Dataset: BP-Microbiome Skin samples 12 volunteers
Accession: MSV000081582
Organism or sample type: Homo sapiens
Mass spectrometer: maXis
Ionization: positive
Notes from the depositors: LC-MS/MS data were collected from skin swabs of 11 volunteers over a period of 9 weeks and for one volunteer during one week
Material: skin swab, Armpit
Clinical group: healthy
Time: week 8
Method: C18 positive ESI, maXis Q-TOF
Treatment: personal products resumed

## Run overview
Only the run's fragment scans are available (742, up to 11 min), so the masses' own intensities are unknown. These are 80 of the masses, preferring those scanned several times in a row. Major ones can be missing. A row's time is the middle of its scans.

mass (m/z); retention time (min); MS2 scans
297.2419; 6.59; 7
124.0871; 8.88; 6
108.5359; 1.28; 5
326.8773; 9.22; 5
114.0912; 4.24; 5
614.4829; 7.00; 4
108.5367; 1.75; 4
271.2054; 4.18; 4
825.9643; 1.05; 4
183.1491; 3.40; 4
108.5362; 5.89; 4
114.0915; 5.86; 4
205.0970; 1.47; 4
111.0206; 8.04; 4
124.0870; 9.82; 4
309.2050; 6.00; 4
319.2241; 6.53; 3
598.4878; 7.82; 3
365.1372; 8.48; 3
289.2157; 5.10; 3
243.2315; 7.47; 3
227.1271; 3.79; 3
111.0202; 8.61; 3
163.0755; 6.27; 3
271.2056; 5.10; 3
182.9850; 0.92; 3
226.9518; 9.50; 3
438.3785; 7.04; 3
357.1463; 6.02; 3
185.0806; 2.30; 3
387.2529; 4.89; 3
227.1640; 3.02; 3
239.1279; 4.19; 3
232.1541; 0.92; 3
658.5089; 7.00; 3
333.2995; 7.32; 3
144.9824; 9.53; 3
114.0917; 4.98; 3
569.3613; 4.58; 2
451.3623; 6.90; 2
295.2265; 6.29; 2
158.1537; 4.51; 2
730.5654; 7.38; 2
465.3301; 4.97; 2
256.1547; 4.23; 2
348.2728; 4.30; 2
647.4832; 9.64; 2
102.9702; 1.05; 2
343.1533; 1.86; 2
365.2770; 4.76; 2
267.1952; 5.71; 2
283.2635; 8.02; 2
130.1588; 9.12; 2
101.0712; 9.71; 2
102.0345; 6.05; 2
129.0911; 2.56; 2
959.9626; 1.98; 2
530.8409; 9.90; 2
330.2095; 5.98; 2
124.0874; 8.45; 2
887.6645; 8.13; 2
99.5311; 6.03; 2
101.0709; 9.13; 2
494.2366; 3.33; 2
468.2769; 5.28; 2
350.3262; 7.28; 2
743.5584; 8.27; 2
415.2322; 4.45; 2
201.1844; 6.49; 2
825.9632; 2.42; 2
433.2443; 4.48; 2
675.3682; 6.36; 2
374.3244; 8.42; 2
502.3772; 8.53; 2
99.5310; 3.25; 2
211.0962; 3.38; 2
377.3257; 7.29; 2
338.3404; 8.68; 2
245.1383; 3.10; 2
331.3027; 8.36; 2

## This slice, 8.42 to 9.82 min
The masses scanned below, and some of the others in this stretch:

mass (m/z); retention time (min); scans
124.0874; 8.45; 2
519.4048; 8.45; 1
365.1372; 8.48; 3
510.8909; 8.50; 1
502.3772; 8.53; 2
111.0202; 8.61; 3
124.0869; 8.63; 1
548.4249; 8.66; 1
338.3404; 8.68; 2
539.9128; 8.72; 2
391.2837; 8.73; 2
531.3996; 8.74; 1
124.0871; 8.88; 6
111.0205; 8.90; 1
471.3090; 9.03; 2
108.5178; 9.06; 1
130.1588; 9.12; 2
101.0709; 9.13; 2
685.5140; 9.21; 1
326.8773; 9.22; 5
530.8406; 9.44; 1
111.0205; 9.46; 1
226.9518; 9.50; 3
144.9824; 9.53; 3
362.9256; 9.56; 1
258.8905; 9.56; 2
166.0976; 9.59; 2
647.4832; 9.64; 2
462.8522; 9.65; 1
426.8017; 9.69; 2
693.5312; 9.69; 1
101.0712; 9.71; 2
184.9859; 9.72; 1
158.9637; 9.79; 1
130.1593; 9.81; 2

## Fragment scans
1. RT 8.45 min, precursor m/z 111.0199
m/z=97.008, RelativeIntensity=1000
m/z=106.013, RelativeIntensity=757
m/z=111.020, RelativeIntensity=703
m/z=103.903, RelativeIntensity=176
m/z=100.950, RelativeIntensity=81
Best ion formula, uncertain: C2H8O3P+. A better scan would help confirm this.

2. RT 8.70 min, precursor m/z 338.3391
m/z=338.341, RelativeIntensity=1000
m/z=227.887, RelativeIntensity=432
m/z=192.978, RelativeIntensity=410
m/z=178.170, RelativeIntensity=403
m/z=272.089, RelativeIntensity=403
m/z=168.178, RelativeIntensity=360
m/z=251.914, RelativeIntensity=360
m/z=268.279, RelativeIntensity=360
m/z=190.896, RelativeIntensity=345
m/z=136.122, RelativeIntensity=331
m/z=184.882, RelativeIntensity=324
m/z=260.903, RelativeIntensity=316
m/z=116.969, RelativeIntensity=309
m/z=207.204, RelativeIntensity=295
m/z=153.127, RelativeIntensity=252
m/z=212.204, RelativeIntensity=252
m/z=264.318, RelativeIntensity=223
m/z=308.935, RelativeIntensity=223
Best ion formula, uncertain: C22H44NO+. A better scan would help confirm this. Some main peaks are unassigned, so the spectrum may be mixed.

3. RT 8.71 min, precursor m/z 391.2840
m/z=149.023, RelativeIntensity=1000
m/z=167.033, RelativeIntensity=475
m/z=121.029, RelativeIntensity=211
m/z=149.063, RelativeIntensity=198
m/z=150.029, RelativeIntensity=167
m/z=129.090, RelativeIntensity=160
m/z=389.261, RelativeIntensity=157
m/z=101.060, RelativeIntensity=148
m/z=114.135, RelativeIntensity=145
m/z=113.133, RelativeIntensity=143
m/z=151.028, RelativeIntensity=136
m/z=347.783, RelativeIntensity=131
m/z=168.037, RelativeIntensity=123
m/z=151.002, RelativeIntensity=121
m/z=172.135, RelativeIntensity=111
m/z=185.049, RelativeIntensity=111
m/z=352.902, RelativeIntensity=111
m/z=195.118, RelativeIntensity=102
C24H39O4+; most likely C24H38O4 as [M+H]+. No structure assigned. Confidence 0.90.
Peak formulas, by exact mass:
195.118 = C15H15+
167.033 = C8H7O4+
149.023 = C8H5O3+
129.090 = C7H13O2+
121.029 = C7H5O2+
113.133 = C8H17+
101.060 = C5H9O2+

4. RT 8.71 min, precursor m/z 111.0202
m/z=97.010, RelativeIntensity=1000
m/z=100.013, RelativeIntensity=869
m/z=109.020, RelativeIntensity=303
Best ion formula, uncertain: C2H8O3P+. A better scan would help confirm this.

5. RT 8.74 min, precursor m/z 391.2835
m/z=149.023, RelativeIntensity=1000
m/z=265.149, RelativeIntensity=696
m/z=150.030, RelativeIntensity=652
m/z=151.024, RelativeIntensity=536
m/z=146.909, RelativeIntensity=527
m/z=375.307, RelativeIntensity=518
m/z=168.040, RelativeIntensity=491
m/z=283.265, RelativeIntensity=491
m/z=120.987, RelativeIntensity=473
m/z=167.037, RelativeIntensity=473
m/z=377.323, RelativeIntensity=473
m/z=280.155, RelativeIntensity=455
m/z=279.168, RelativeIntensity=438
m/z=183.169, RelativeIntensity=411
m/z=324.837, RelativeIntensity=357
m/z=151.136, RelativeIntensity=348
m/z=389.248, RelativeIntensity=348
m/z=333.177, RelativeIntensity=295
Best ion formula, uncertain: C24H39O4+. Some main peaks are unassigned, so the spectrum may be mixed.

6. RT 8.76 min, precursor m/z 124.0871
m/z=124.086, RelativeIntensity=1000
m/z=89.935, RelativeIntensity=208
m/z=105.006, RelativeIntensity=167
Best ion formula, uncertain: C6H10N3+. A better scan would help confirm this.

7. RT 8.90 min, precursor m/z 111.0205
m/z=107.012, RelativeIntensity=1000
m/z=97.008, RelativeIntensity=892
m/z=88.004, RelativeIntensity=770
Best ion formula, uncertain: C2H8O3P+. A better scan would help confirm this.

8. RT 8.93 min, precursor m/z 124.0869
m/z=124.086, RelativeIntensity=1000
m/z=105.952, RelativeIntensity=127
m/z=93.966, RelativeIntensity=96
Ion formula C6H10N3+; adduct and structure open. A better scan would help confirm this.

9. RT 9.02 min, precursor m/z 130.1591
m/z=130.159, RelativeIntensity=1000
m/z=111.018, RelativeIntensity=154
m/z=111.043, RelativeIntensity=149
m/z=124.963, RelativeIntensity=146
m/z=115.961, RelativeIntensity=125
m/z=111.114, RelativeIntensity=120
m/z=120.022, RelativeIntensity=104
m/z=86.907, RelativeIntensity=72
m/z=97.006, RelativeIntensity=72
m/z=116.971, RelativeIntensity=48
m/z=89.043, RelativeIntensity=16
Best ion formula, uncertain: C8H20N+.

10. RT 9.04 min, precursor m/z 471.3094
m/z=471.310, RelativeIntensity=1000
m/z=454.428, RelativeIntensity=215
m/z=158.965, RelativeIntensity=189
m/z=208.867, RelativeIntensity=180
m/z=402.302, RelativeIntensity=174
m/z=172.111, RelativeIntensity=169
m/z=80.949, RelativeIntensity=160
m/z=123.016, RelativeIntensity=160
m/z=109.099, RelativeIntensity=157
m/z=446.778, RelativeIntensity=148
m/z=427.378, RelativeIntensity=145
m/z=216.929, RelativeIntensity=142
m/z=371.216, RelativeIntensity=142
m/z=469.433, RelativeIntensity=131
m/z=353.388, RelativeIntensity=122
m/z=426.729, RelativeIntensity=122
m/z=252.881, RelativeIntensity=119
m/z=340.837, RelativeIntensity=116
Best ion formula, uncertain: C27H44NaO5+. Another ion of the same compound would help confirm this. Some main peaks are unassigned, so the spectrum may be mixed.

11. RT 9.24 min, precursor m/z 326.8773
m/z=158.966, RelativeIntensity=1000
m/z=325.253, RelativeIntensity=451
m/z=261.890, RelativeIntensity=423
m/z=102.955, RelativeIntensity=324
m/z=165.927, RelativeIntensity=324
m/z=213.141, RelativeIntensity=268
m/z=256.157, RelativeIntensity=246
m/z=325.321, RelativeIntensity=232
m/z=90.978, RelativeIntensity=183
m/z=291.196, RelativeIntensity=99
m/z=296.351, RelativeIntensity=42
Likely salt cluster ion: C2H4O4Cl2F3Na3K+. A better scan would help confirm this. Confidence 0.94.

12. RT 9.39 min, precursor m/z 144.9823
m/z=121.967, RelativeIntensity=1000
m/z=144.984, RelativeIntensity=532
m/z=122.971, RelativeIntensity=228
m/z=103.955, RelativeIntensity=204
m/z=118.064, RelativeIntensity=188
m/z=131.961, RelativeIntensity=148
Likely inorganic or metal-containing ion. Confidence 0.80.

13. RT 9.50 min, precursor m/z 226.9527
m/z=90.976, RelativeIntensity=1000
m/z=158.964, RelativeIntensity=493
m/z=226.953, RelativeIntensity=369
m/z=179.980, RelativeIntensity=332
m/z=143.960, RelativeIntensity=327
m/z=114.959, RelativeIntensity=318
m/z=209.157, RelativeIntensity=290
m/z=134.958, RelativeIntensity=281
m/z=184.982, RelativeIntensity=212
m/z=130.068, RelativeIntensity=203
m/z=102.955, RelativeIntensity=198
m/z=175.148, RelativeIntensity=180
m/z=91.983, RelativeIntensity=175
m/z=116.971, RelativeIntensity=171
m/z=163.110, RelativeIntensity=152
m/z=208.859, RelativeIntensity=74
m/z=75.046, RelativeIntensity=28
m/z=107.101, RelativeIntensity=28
Likely salt cluster ion. A better scan would help confirm this. Confidence 0.95.

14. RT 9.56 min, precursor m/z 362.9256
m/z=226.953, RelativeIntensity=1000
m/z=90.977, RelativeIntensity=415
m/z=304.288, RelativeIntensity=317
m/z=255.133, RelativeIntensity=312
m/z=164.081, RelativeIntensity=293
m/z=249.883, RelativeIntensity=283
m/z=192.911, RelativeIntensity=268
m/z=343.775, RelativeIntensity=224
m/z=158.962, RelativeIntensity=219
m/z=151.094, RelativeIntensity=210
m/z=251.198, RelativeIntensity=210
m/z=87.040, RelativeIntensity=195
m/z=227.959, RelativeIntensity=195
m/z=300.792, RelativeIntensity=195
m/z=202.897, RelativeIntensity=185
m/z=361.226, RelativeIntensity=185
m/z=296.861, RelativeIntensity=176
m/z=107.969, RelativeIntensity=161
Likely salt cluster ion. A better scan would help confirm this. Confidence 0.78.

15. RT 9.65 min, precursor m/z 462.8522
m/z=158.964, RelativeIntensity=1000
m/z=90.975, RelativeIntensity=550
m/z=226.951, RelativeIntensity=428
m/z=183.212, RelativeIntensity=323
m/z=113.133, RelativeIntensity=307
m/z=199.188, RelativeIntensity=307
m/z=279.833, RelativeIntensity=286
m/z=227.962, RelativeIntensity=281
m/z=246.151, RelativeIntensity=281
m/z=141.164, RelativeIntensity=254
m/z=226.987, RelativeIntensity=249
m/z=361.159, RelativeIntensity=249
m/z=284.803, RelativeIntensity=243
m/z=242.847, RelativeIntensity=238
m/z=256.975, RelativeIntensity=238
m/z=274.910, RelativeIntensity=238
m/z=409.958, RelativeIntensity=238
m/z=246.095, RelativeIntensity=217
Small ions: 141.164 C10H21+, 113.133 C8H17+.

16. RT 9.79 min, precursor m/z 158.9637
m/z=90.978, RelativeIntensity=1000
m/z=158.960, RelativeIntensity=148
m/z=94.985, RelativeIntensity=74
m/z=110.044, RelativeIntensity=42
Likely salt cluster ion. A better scan would help confirm this. Confidence 0.95.

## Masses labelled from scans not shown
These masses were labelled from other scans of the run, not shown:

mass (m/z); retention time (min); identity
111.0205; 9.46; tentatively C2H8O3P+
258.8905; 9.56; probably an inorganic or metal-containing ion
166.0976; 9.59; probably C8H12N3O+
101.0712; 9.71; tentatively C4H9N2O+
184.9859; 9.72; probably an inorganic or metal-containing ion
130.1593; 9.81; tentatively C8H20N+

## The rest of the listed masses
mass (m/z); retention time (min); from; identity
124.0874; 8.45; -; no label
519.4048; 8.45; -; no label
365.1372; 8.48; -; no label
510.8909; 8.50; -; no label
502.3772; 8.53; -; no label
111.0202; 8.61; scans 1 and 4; tentatively C2H8O3P+
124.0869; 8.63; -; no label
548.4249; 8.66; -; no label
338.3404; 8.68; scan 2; tentatively C22H44NO+ (the spectrum may be mixed)
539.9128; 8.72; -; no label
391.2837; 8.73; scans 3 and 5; probably C24H38O4 [M+H]+
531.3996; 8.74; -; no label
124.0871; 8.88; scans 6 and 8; tentatively C6H10N3+
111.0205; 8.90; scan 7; tentatively C2H8O3P+
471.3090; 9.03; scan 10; tentatively C27H44NaO5+ (the spectrum may be mixed)
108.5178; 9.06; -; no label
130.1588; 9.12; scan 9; tentatively C8H20N+
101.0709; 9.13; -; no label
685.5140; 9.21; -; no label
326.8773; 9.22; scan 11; probably a salt cluster ion
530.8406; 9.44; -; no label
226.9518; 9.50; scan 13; probably a salt cluster ion
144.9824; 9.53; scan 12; probably an inorganic or metal-containing ion
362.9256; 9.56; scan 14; probably a salt cluster ion
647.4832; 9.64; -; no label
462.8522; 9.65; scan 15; no label
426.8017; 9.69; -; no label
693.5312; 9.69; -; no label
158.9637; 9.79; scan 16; probably a salt cluster ion